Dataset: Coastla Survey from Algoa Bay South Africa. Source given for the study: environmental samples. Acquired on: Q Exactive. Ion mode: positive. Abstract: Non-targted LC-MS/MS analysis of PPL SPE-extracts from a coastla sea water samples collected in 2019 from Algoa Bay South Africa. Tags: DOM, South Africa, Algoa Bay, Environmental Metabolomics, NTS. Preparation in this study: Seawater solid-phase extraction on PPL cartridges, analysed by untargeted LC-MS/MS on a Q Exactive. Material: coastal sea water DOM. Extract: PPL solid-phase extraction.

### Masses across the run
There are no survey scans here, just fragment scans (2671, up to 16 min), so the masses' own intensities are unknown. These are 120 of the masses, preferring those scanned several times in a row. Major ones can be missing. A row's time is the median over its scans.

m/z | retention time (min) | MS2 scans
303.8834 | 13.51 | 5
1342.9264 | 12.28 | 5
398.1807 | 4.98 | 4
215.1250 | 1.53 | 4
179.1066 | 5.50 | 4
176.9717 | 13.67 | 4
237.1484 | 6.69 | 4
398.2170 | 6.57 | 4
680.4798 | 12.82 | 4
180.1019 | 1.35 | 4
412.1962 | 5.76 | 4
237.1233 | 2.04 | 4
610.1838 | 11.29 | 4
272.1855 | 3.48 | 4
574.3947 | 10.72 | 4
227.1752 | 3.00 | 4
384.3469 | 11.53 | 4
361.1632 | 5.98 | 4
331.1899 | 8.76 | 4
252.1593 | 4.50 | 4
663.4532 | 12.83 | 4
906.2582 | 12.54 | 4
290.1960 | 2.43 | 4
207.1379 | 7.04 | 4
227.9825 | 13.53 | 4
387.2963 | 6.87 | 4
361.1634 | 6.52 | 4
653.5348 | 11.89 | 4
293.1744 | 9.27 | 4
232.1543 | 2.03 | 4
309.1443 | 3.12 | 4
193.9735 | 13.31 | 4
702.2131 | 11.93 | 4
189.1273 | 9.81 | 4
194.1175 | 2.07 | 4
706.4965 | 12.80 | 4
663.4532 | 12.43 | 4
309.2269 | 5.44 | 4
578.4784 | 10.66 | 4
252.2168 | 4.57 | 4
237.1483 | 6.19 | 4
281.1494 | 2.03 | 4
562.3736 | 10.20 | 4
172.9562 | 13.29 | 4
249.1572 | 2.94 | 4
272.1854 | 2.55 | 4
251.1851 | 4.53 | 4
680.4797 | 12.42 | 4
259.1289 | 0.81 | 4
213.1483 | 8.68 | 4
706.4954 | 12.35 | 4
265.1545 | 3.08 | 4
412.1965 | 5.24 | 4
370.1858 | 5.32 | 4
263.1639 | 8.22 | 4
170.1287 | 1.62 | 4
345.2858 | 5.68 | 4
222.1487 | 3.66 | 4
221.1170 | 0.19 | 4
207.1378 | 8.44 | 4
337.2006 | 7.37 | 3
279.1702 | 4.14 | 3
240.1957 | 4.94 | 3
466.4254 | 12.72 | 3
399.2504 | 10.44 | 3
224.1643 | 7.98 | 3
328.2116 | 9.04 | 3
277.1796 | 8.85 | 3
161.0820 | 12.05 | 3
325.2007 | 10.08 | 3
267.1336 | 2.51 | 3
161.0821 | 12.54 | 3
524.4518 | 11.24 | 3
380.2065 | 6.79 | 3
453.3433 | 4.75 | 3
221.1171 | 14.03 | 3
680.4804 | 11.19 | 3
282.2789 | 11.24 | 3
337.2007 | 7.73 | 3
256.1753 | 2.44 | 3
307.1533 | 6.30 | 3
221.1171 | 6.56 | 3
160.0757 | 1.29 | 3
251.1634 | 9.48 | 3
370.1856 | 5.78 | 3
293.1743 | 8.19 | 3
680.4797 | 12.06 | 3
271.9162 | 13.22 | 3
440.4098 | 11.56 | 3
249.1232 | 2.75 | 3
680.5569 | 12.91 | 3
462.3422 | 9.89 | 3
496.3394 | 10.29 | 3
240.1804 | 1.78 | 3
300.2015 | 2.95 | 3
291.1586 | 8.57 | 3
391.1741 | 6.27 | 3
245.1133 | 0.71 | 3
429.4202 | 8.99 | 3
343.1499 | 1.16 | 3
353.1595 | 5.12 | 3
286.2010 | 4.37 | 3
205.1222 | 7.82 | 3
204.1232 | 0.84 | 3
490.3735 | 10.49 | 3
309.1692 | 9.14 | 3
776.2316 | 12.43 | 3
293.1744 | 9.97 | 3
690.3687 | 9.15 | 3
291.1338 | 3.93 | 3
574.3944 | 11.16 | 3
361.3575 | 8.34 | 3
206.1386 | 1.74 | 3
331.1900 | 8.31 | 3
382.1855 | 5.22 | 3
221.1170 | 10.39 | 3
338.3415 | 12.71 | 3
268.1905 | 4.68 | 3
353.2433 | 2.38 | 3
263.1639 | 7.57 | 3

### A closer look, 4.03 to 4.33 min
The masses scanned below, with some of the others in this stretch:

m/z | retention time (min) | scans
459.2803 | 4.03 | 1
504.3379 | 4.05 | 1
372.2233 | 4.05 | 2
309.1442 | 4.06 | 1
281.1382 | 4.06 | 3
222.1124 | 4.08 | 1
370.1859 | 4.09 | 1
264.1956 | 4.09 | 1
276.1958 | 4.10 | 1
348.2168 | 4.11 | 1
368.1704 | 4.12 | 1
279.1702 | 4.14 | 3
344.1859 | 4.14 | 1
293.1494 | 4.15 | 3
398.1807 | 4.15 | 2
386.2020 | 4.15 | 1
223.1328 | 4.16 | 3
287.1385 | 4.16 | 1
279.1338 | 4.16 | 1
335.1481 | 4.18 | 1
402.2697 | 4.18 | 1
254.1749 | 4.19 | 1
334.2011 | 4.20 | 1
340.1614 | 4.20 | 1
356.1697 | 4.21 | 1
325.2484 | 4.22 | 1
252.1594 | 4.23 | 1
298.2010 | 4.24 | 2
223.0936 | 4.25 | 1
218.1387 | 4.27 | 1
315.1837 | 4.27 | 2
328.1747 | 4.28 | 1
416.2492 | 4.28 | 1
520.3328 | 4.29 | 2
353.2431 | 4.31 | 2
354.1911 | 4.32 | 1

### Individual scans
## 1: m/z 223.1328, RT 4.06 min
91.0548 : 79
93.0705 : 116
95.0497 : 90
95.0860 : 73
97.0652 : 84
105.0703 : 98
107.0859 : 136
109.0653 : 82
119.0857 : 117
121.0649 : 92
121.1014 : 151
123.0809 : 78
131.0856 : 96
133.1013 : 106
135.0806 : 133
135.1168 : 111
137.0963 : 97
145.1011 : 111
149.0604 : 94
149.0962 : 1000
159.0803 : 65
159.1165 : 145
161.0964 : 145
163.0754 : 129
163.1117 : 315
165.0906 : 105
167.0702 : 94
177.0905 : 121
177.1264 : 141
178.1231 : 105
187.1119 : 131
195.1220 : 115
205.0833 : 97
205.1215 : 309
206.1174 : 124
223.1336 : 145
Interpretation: Composition C13H19O3+; not identified further. Estimated probability 1.00.
Fragment ions: 91.0548 = C7H7+ (loss of C6H12O3) | 93.0705 = C7H9+ (loss of C6H10O3) | 95.0497 = C6H7O+ (loss of C7H12O2) | 95.0860 = C7H11+ (loss of C6H8O3) | 97.0652 = C6H9O+ (loss of C7H10O2) | 105.0703 = C8H9+ (loss of C5H10O3) | 107.0859 = C8H11+ (loss of C5H8O3) | 109.0653 = C7H9O+ (loss of C6H10O2) | 119.0857 = C9H11+ (loss of C4H8O3) | 121.0649 = C8H9O+ (loss of C5H10O2) | 123.0809 = C8H11O+ (loss of C5H8O2) | 131.0856 = C10H11+ (loss of C3H8O3) | 135.0806 = C9H11O+ (loss of C4H8O2) | 135.1168 = C10H15+ (loss of C3H4O3) | 137.0963 = C9H13O+ (loss of C4H6O2) | 149.0604 = C9H9O2+ (loss of C4H10O) | 149.0962 = C10H13O+ (loss of C3H6O2) | 159.0803 = C11H11O+ | 159.1165 = C12H15+ (loss of CH2O2 + H2O) | 161.0964 = C11H13O+ (loss of C2H6O2) | 163.0754 = C10H11O2+ (loss of C3H8O) | 163.1117 = C11H15O+ (loss of C2H4O2) | 165.0906 = C10H13O2+ (loss of C3H6O) | 167.0702 = C9H11O3+ (loss of C4H8) | 177.0905 = C11H13O2+ (loss of C2H6O) | 187.1119 = C13H15O+ (loss of 2 H2O) | 223.1336 = C13H19O3+ (precursor)

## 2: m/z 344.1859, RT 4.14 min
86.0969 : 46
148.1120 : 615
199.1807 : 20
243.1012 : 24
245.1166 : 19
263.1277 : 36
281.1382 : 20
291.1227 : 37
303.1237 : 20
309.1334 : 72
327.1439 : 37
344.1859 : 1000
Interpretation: Best ion formula, uncertain: C20H26NO4+. Estimated probability 0.83.
Fragment ions: 86.0969 = C5H12N+ | 148.1120 = C10H14N+ (loss of C10H12O4) | 263.1277 = C15H19O4+ (loss of C5H7N) | 344.1859 = C20H26NO4+ (precursor)

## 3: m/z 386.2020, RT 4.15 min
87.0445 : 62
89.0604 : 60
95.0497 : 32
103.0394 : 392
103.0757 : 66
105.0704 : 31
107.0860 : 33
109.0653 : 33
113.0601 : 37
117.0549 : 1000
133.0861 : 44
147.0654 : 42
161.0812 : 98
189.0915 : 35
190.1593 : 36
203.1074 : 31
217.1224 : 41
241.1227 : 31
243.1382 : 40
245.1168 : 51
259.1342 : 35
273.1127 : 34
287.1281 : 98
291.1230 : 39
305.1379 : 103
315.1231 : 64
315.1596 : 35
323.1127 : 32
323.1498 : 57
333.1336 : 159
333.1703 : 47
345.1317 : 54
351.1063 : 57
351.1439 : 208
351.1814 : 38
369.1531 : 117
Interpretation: Tentatively COC(=O)COCCOCCOCCOCCOCCOCC(=O)O or a related isomer (C15H28O10, [M+NH4]+). Estimated probability 0.51.
Fragment ions: 87.0445 = C4H7O2+ | 89.0604 = C4H9O2+ | 103.0394 = C4H7O3+ | 103.0757 = C5H11O2+ | 117.0549 = C5H9O3+ | 147.0654 = C6H11O4+ | 161.0812 = C7H13O4+
Ranked candidates for C15H28O10 [M+NH4]+: COC(=O)COCCOCCOCCOCCOCCOCC(=O)O, p=25% | not listed, p=75%

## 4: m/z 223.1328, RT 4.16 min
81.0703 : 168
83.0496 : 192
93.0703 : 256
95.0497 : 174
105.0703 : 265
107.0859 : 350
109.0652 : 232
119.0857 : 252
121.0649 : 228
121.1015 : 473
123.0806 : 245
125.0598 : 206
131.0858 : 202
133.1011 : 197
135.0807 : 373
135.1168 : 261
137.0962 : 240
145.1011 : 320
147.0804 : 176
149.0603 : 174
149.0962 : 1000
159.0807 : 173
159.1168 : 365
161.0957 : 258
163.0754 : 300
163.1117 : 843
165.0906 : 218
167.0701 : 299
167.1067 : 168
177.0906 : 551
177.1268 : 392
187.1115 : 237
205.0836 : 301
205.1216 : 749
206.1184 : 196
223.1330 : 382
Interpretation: Composition C13H19O3+; not identified further. Estimated probability 1.00.
Fragment ions: 81.0703 = C6H9+ (loss of C7H10O3) | 83.0496 = C5H7O+ (loss of C8H12O2) | 93.0703 = C7H9+ (loss of C6H10O3) | 95.0497 = C6H7O+ (loss of C7H12O2) | 105.0703 = C8H9+ (loss of C5H10O3) | 107.0859 = C8H11+ (loss of C5H8O3) | 109.0652 = C7H9O+ (loss of C6H10O2) | 119.0857 = C9H11+ (loss of C4H8O3) | 121.0649 = C8H9O+ (loss of C5H10O2) | 123.0806 = C8H11O+ (loss of C5H8O2) | 125.0598 = C7H9O2+ (loss of C6H10O) | 131.0858 = C10H11+ (loss of C3H8O3) | 135.0807 = C9H11O+ (loss of C4H8O2) | 135.1168 = C10H15+ (loss of C3H4O3) | 137.0962 = C9H13O+ (loss of C4H6O2) | 147.0804 = C10H11O+ (loss of C3H8O2) | 149.0603 = C9H9O2+ (loss of C4H10O) | 149.0962 = C10H13O+ (loss of C3H6O2) | 159.0807 = C11H11O+ | 159.1168 = C12H15+ (loss of CH2O2 + H2O) | 161.0957 = C11H13O+ (loss of C2H6O2) | 163.0754 = C10H11O2+ (loss of C3H8O) | 163.1117 = C11H15O+ (loss of C2H4O2) | 165.0906 = C10H13O2+ (loss of C3H6O) | 167.0701 = C9H11O3+ (loss of C4H8) | 167.1067 = C10H15O2+ (loss of C3H4O) | 177.0906 = C11H13O2+ (loss of C2H6O) | 187.1115 = C13H15O+ (loss of 2 H2O) | 223.1330 = C13H19O3+ (precursor)

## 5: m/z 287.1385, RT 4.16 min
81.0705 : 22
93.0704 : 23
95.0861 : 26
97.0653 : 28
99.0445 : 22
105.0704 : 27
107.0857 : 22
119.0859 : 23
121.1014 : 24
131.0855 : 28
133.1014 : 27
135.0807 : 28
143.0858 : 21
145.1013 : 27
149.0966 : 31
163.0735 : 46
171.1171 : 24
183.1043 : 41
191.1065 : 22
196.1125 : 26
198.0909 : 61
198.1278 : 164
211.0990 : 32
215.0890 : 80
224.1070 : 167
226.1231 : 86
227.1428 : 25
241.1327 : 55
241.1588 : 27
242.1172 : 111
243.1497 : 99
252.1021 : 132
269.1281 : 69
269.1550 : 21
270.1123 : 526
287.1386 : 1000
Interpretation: Likely formula C16H18N2O3 ([M+H]+, ion C16H19N2O3+). Estimated probability 0.87.
Fragment ions: 81.0705 = C6H9+ | 93.0704 = C7H9+ (loss of C9H10N2O3) | 95.0861 = C7H11+ (loss of C9H8N2O3) | 97.0653 = C6H9O+ (loss of C10H10N2O2) | 99.0445 = C5H7O2+ (loss of C11H12N2O) | 105.0704 = C8H9+ (loss of C8H10N2O3) | 107.0857 = C8H11+ (loss of C8H8N2O3) | 119.0859 = C9H11+ (loss of C7H8N2O3) | 131.0855 = C10H11+ (loss of C6H8N2O3) | 135.0807 = C9H11O+ (loss of C7H8N2O2) | 149.0966 = C10H13O+ (loss of C6H6N2O2) | 171.1171 = C13H15+ (loss of C3H4N2O3) | 191.1065 = C12H15O2+ (loss of C4H4N2O) | 196.1125 = C14H14N+ (loss of C2H5NO3) | 198.0909 = C13H12NO+ (loss of C3H7NO2) | 198.1278 = C14H16N+ (loss of C2H3NO3) | 224.1070 = C15H14NO+ (loss of CH5NO2) | 226.1231 = C15H16NO+ (loss of CH3NO2) | 242.1172 = C15H16NO2+ (loss of CH3NO) | 243.1497 = C15H19N2O+ (loss of CO2) | 252.1021 = C16H14NO2+ (loss of H2O + NH3) | 270.1123 = C16H16NO3+ (loss of NH3) | 287.1386 = C16H19N2O3+ (precursor)

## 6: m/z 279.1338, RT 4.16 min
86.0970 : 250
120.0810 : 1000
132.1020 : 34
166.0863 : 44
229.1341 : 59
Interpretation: Best ion formula, uncertain: C14H19N2O4+. This spectrum alone may not be enough to confirm it. Estimated probability 0.66.
Fragment ions: 86.0970 = C5H12N+ (loss of C9H7NO4) | 120.0810 = C8H10N+ (loss of C6H9NO4) | 166.0863 = C9H12NO2+ (loss of C5H7NO2)
Ranked candidates for C14H18N2O4 [M+H]+: alpha-ribazole, Cc1cc2ncn(C3OC(CO)C(O)C3O)c2cc1C, p=49% | not listed, p=51%

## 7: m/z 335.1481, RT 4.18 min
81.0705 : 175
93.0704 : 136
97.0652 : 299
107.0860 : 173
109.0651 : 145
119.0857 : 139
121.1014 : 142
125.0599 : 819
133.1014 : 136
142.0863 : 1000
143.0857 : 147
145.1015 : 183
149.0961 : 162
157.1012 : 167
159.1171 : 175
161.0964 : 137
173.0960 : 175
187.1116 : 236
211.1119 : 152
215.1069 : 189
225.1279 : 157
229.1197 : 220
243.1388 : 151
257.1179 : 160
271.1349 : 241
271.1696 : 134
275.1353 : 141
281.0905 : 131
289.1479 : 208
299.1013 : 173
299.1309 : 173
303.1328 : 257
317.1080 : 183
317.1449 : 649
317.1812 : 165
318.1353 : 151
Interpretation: Mass differences fit C6H10O5 to 173.0960, C6H8O6 to 159.1171. By mass alone: 159.1171 C12H15+, 157.1012 C12H13+, 149.0961 C10H13O+, 143.0857 C11H11+, 142.0863 C7H12NO2+, 125.0599 C7H9O2+, 119.0857 C9H11+, 109.0651 C7H9O+, 107.0860 C8H11+, 97.0652 C6H9O+, 93.0704 C7H9+, 81.0705 C6H9+. No formula scored well. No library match.

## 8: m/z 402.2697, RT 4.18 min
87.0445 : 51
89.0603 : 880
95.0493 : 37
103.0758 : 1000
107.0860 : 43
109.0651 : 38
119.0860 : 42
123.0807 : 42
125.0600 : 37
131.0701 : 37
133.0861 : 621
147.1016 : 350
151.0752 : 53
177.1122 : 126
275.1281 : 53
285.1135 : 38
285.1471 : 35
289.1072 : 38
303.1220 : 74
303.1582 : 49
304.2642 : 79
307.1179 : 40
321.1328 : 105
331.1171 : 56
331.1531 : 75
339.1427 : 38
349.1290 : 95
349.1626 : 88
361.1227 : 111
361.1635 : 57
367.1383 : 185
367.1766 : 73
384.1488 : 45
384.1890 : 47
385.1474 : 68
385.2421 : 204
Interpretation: Tentatively COCCOCCOCCOCCOCCOCCOCCOCCO or a related isomer (C17H36O9, [M+NH4]+). Estimated probability 0.51.
Fragment ions: 87.0445 = C4H7O2+ | 89.0603 = C4H9O2+ | 103.0758 = C5H11O2+ | 107.0860 = C8H11+ | 119.0860 = C9H11+ | 123.0807 = C8H11O+ | 147.1016 = C7H15O3+ | 151.0752 = C9H11O2+ | 177.1122 = C8H17O4+
Ranked candidates for C17H36O9 [M+NH4]+: COCCOCCOCCOCCOCCOCCOCCOCCO, p=35% | not listed, p=65%

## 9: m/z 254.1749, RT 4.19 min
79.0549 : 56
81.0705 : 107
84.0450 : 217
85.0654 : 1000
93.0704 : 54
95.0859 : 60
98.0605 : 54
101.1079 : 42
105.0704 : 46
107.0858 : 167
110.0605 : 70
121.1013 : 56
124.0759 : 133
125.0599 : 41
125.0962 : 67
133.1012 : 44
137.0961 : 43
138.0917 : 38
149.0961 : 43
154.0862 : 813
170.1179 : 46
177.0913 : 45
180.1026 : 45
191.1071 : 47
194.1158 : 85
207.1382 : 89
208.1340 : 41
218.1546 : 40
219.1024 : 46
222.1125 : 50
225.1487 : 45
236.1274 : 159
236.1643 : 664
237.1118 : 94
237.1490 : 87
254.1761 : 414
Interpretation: Composition C14H24NO3+; not identified further. Estimated probability 0.99.
Fragment ions: 79.0549 = C6H7+ (loss of C8H17NO3) | 81.0705 = C6H9+ (loss of C8H15NO3) | 84.0450 = C4H6NO+ (loss of C10H18O2) | 85.0654 = C5H9O+ (loss of C9H15NO2) | 93.0704 = C7H9+ (loss of C7H15NO3) | 95.0859 = C7H11+ (loss of C7H13NO3) | 98.0605 = C5H8NO+ (loss of C9H16O2) | 105.0704 = C8H9+ (loss of C6H15NO3) | 107.0858 = C8H11+ (loss of C6H13NO3) | 110.0605 = C6H8NO+ (loss of C8H16O2) | 124.0759 = C7H10NO+ (loss of C7H14O2) | 125.0599 = C7H9O2+ (loss of C7H15NO) | 125.0962 = C8H13O+ (loss of C6H11NO2) | 137.0961 = C9H13O+ (loss of C5H11NO2) | 149.0961 = C10H13O+ (loss of C4H11NO2) | 154.0862 = C8H12NO2+ (loss of C6H12O) | 170.1179 = C9H16NO2+ (loss of C5H8O) | 177.0913 = C11H13O2+ | 180.1026 = C10H14NO2+ (loss of C4H10O) | 191.1071 = C12H15O2+ | 207.1382 = C13H19O2+ (loss of CH5NO) | 208.1340 = C12H18NO2+ (loss of C2H6O) | 225.1487 = C13H21O3+ (loss of CH3N) | 236.1643 = C14H22NO2+ (loss of H2O) | 237.1490 = C14H21O3+ (loss of NH3) | 254.1761 = C14H24NO3+ (precursor)

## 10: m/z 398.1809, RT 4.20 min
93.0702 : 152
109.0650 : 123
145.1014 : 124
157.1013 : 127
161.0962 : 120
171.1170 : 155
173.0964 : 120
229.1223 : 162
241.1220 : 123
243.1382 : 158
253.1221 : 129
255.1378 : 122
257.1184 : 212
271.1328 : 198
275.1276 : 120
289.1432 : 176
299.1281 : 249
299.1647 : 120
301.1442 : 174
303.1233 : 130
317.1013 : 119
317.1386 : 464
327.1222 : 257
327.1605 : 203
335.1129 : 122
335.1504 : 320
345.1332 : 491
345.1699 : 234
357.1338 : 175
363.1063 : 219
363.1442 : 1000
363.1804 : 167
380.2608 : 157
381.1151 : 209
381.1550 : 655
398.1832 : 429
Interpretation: Likely formula C19H24O8 ([M+NH4]+, ion C19H28NO8+). Estimated probability 0.95.
Fragment ions: 93.0702 = C7H9+ | 109.0650 = C7H9O+ | 157.1013 = C12H13+ | 161.0962 = C11H13O+ | 171.1170 = C13H15+ | 173.0964 = C12H13O+ | 229.1223 = C15H17O2+ (loss of C4H11NO6) | 241.1220 = C16H17O2+ | 243.1382 = C16H19O2+ (loss of C3H9NO6) | 253.1221 = C17H17O2+ | 255.1378 = C17H19O2+ | 257.1184 = C16H17O3+ | 271.1328 = C17H19O3+ | 275.1276 = C16H19O4+ (loss of C3H9NO4) | 289.1432 = C17H21O4+ (loss of C2H7NO4) | 299.1281 = C18H19O4+ | 301.1442 = C18H21O4+ | 303.1233 = C17H19O5+ | 317.1386 = C18H21O5+ | 335.1129 = C17H19O7+ | 335.1504 = C18H23O6+ (loss of CH5NO2) | 345.1332 = C19H21O6+ (loss of 2 H2O + NH3) | 363.1442 = C19H23O7+ (loss of H2O + NH3) | 381.1550 = C19H25O8+ (loss of NH3) | 398.1832 = C19H28NO8+ (precursor)

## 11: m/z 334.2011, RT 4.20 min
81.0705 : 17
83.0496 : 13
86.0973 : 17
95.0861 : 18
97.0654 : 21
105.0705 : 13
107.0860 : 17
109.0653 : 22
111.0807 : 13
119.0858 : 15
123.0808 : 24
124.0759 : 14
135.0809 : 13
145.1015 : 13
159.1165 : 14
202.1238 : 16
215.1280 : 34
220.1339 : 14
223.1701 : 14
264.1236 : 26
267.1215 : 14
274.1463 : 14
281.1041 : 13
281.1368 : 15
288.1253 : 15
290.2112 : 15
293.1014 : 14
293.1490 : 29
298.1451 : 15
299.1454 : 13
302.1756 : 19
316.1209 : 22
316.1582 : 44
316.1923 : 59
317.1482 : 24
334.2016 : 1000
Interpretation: Composition C19H28NO4+; not identified further. Estimated probability 0.98.
Fragment ions: 81.0705 = C6H9+ | 83.0496 = C5H7O+ | 86.0973 = C5H12N+ | 95.0861 = C7H11+ | 97.0654 = C6H9O+ | 105.0705 = C8H9+ | 107.0860 = C8H11+ | 109.0653 = C7H9O+ | 111.0807 = C7H11O+ | 119.0858 = C9H11+ | 123.0808 = C8H11O+ | 124.0759 = C7H10NO+ | 135.0809 = C9H11O+ (loss of C10H17NO3) | 159.1165 = C12H15+ (loss of C7H13NO4) | 202.1238 = C13H16NO+ (loss of C6H12O3) | 215.1280 = C11H19O4+ (loss of C8H9N) | 220.1339 = C13H18NO2+ (loss of C6H10O2) | 223.1701 = C14H23O2+ (loss of C5H5NO2) | 264.1236 = C14H18NO4+ (loss of C5H10) | 290.2112 = C18H28NO2+ (loss of CO2) | 302.1756 = C18H24NO3+ (loss of CH4O) | 316.1923 = C19H26NO3+ (loss of H2O) | 334.2016 = C19H28NO4+ (precursor)

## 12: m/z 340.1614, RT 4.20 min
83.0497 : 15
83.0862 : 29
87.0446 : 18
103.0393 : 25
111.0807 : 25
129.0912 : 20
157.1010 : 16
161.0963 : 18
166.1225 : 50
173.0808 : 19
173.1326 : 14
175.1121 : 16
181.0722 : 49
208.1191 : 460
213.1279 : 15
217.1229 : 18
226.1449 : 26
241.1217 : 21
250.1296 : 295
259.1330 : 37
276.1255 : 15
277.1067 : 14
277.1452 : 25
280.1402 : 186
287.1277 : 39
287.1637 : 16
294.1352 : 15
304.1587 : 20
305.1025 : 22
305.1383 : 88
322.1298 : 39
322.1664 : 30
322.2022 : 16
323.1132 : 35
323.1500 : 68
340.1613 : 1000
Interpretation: Mass differences fit C2H4O2 to 280.1402, C5H8O4 to 208.1191. By mass alone: 111.0807 C7H11O+, 103.0393 C4H7O3+, 83.0862 C6H11+. No formula scored well. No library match.

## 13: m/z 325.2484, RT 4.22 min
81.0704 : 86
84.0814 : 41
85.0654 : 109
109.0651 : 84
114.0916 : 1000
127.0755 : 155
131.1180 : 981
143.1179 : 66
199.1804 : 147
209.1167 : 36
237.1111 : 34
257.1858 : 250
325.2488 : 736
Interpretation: Likely formula C18H32N2O3 ([M+H]+, ion C18H33N2O3+). Estimated probability 0.84.
Fragment ions: 81.0704 = C6H9+ | 84.0814 = C5H10N+ | 85.0654 = C5H9O+ | 109.0651 = C7H9O+ | 114.0916 = C6H12NO+ | 127.0755 = C7H11O2+ (loss of C11H22N2O) | 131.1180 = C6H15N2O+ (loss of C12H18O2) | 143.1179 = C7H15N2O+ (loss of C11H18O2) | 199.1804 = C11H23N2O+ (loss of C7H10O2) | 257.1858 = C13H25N2O3+ (loss of C5H8) | 325.2488 = C18H33N2O3+ (precursor)

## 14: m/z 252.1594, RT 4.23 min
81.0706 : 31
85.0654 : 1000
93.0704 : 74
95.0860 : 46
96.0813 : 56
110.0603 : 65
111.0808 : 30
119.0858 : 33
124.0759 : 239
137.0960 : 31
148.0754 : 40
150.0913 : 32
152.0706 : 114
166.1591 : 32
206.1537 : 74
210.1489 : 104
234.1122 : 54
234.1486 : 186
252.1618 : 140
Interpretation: Composition C14H22NO3+; not identified further. Estimated probability 1.00.
Fragment ions: 85.0654 = C5H9O+ (loss of C9H13NO2) | 93.0704 = C7H9+ (loss of C7H13NO3) | 95.0860 = C7H11+ (loss of C7H11NO3) | 96.0813 = C6H10N+ (loss of C8H12O3) | 110.0603 = C6H8NO+ (loss of C8H14O2) | 124.0759 = C7H10NO+ (loss of C7H12O2) | 152.0706 = C8H10NO2+ (loss of C6H12O) | 206.1537 = C13H20NO+ (loss of CH2O2) | 210.1489 = C12H20NO2+ (loss of C2H2O) | 234.1486 = C14H20NO2+ (loss of H2O) | 252.1618 = C14H22NO3+ (precursor)

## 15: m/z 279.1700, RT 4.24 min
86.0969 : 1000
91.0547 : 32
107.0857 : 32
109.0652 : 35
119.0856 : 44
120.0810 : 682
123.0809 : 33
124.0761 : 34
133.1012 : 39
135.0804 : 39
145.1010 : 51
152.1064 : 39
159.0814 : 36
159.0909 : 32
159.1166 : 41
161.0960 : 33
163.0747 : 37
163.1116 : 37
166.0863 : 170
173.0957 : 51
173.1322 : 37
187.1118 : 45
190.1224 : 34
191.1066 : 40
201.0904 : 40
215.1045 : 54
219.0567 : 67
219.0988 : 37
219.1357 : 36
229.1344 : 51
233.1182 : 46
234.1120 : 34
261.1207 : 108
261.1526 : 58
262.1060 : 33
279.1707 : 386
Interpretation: Tentatively H-Leu-Phe-OH, CC(C)CC(N)C(=O)NC(Cc1ccccc1)C(=O)O or a related isomer (C15H22N2O3, [M+H]+). Estimated probability 0.56. Class: Carboxylic acids and derivatives.
Fragment ions: 86.0969 = C5H12N+ (loss of C10H11NO3) | 119.0856 = C9H11+ (loss of C6H12N2O3) | 120.0810 = C8H10N+ (loss of C7H13NO3) | 159.1166 = C12H15+ (loss of C3H8N2O3) | 166.0863 = C9H12NO2+ (loss of C6H11NO) | 173.0957 = C12H13O+ (loss of C3H10N2O2) | 187.1118 = C13H15O+ (loss of C2H8N2O2) | 191.1066 = C12H15O2+ (loss of C3H8N2O) | 229.1344 = C14H17N2O+ | 233.1182 = C14H17O3+ (loss of CH6N2) | 279.1707 = C15H23N2O3+ (precursor)
Ranked candidates for C15H22N2O3 [M+H]+: H-Leu-Phe-OH, CC(C)CC(N)C(=O)NC(Cc1ccccc1)C(=O)O, p=26% | H-Ile-Phe, CCC(C)C(N)C(=O)NC(Cc1ccccc1)C(=O)O, p=7% | not listed, p=67%

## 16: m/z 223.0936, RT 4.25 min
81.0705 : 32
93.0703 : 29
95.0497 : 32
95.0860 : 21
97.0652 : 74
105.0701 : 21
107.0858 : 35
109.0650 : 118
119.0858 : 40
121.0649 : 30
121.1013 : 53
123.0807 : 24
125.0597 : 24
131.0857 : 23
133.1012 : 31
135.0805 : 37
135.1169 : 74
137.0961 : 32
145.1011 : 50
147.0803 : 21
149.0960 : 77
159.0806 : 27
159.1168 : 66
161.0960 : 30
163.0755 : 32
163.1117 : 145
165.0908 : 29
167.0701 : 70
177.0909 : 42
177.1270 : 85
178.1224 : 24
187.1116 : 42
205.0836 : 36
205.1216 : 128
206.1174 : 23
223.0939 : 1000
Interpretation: Likely formula C10H16O4 ([M+Na]+, ion C10H16NaO4+). Estimated probability 0.76.
Fragment ions: 81.0705 = C6H9+ (loss of C4H7NaO4) | 93.0703 = C7H9+ (loss of C3H7NaO4) | 95.0497 = C6H7O+ (loss of C4H9NaO3) | 95.0860 = C7H11+ (loss of C3H5NaO4) | 97.0652 = C6H9O+ (loss of C4H7NaO3) | 105.0701 = C8H9+ | 107.0858 = C8H11+ (loss of C2H5NaO4) | 109.0650 = C7H9O+ (loss of C3H7NaO3) | 119.0858 = C9H11+ | 121.0649 = C8H9O+ | 123.0807 = C8H11O+ (loss of C2H5NaO3) | 125.0597 = C7H9O2+ (loss of C3H7NaO2) | 131.0857 = C10H11+ | 135.0805 = C9H11O+ | 137.0961 = C9H13O+ (loss of CH3NaO3) | 147.0803 = C10H11O+ | 149.0960 = C10H13O+ | 163.0755 = C10H11O2+ | 165.0908 = C10H13O2+ | 167.0701 = C9H11O3+ | 205.0836 = C10H14NaO3+ (loss of H2O) | 223.0939 = C10H16NaO4+ (precursor)

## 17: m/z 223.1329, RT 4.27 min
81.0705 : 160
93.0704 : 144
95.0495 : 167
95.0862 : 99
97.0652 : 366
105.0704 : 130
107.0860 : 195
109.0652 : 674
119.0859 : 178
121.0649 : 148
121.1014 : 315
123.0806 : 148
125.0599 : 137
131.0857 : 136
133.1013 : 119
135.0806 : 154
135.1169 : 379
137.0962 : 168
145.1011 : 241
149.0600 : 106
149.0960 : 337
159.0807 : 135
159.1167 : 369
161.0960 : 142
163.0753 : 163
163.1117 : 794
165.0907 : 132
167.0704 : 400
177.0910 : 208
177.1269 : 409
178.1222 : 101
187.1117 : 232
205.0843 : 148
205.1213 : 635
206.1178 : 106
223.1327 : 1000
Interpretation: Composition C13H19O3+; not identified further. Estimated probability 1.00.
Fragment ions: 81.0705 = C6H9+ (loss of C7H10O3) | 93.0704 = C7H9+ (loss of C6H10O3) | 95.0495 = C6H7O+ (loss of C7H12O2) | 95.0862 = C7H11+ (loss of C6H8O3) | 97.0652 = C6H9O+ (loss of C7H10O2) | 105.0704 = C8H9+ (loss of C5H10O3) | 107.0860 = C8H11+ (loss of C5H8O3) | 109.0652 = C7H9O+ (loss of C6H10O2) | 119.0859 = C9H11+ (loss of C4H8O3) | 121.0649 = C8H9O+ (loss of C5H10O2) | 123.0806 = C8H11O+ (loss of C5H8O2) | 125.0599 = C7H9O2+ (loss of C6H10O) | 131.0857 = C10H11+ (loss of C3H8O3) | 135.0806 = C9H11O+ (loss of C4H8O2) | 135.1169 = C10H15+ (loss of C3H4O3) | 137.0962 = C9H13O+ (loss of C4H6O2) | 149.0600 = C9H9O2+ (loss of C4H10O) | 149.0960 = C10H13O+ (loss of C3H6O2) | 159.0807 = C11H11O+ | 159.1167 = C12H15+ (loss of CH2O2 + H2O) | 161.0960 = C11H13O+ (loss of C2H6O2) | 163.0753 = C10H11O2+ (loss of C3H8O) | 163.1117 = C11H15O+ (loss of C2H4O2) | 165.0907 = C10H13O2+ (loss of C3H6O) | 167.0704 = C9H11O3+ (loss of C4H8) | 177.0910 = C11H13O2+ (loss of C2H6O) | 177.1269 = C12H17O+ (loss of CH2O2) | 187.1117 = C13H15O+ (loss of 2 H2O) | 223.1327 = C13H19O3+ (precursor)

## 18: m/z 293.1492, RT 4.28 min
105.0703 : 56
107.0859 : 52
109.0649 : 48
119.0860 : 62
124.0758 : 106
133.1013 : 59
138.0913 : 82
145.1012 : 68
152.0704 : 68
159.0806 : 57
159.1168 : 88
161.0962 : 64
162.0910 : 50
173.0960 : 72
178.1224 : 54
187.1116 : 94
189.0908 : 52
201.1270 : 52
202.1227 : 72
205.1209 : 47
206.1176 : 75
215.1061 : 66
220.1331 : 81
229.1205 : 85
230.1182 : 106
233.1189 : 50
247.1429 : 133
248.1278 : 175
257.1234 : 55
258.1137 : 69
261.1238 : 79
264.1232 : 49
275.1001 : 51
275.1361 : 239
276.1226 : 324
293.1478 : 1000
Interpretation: Mass differences fit NH3 to 276.1226, CH4O to 261.1238, H2O + NH3 to 258.1137, CH3NO to 248.1278. By mass alone: 159.1168 C12H15+, 138.0913 C8H12NO+, 124.0758 C7H10NO+, 119.0860 C9H11+, 109.0649 C7H9O+, 107.0859 C8H11+, 105.0703 C8H9+. No formula scored well. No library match.

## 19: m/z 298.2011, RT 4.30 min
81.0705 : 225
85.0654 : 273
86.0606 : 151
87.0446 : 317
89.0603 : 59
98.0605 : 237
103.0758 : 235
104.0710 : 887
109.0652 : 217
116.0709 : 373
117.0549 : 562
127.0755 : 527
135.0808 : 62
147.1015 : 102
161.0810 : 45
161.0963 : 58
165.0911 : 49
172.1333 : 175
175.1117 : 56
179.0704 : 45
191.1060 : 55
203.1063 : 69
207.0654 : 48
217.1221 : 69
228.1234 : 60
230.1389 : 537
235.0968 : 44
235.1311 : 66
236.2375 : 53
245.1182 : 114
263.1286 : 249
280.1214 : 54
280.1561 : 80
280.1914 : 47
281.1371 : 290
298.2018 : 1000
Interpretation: Composition C16H28NO4+; not identified further. Estimated probability 0.99.
Fragment ions: 81.0705 = C6H9+ | 85.0654 = C5H9O+ | 86.0606 = C4H8NO+ | 87.0446 = C4H7O2+ | 98.0605 = C5H8NO+ | 103.0758 = C5H11O2+ (loss of C11H17NO2) | 104.0710 = C4H10NO2+ (loss of C12H18O2) | 109.0652 = C7H9O+ (loss of C9H19NO3) | 116.0709 = C5H10NO2+ (loss of C11H18O2) | 117.0549 = C5H9O3+ (loss of C11H19NO) | 127.0755 = C7H11O2+ (loss of C9H17NO2) | 135.0808 = C9H11O+ (loss of C7H17NO3) | 147.1015 = C7H15O3+ (loss of C9H13NO) | 161.0810 = C7H13O4+ (loss of C9H15N) | 161.0963 = C11H13O+ | 165.0911 = C10H13O2+ (loss of C6H15NO2) | 172.1333 = C9H18NO2+ (loss of C7H10O2) | 203.1063 = C13H15O2+ | 217.1221 = C14H17O2+ | 228.1234 = C11H18NO4+ (loss of C5H10) | 230.1389 = C11H20NO4+ (loss of C5H8) | 280.1914 = C16H26NO3+ (loss of H2O) | 298.2018 = C16H28NO4+ (precursor)

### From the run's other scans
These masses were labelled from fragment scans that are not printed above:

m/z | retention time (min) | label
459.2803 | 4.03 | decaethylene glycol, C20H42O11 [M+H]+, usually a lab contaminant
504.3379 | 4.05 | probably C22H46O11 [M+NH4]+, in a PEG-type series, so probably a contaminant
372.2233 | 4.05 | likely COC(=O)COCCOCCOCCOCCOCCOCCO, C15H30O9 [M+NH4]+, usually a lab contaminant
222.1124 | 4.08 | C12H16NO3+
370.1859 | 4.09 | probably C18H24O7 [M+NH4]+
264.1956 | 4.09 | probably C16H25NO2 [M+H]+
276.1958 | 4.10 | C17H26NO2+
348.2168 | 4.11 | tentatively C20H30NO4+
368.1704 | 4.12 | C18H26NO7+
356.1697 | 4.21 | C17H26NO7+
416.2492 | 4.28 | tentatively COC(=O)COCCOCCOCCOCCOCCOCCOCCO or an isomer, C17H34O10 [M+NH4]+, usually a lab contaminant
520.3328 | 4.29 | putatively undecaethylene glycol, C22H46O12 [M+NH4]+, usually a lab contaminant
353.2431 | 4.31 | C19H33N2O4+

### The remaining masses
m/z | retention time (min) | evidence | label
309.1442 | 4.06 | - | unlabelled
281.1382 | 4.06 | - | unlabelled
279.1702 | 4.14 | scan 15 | tentatively H-Leu-Phe-OH or an isomer, C15H22N2O3 [M+H]+
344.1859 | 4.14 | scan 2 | tentatively C20H26NO4+
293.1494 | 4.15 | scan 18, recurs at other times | unlabelled (perhaps background, or a peak's tail)
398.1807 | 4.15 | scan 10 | probably C19H24O8 [M+NH4]+
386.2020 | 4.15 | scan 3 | tentatively COC(=O)COCCOCCOCCOCCOCCOCC(=O)O or an isomer, C15H28O10 [M+NH4]+, usually a lab contaminant
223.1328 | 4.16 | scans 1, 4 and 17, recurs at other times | C13H19O3+ (perhaps background, or a peak's tail)
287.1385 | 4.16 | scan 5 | probably C16H18N2O3 [M+H]+
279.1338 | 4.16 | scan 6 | tentatively C14H19N2O4+
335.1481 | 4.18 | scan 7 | unlabelled
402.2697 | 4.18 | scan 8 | tentatively COCCOCCOCCOCCOCCOCCOCCOCCO or an isomer, C17H36O9 [M+NH4]+, usually a lab contaminant
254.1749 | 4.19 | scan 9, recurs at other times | C14H24NO3+ (perhaps background, or a peak's tail)
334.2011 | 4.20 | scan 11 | C19H28NO4+
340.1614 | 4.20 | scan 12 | unlabelled
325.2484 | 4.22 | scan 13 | probably C18H32N2O3 [M+H]+
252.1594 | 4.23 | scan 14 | C14H22NO3+
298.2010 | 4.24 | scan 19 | C16H28NO4+
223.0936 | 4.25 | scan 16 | probably C10H16O4 [M+Na]+
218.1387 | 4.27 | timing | probably [M+NH4]+ of the molecule that gives 223.0936 (C10H16O4)
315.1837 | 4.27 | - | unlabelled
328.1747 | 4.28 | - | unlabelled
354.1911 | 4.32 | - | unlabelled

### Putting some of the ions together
- At 4.25 min, 2 masses probably come from one molecule, C10H16O4: 223.0936 [M+Na]+ and 218.1387 [M+NH4]+.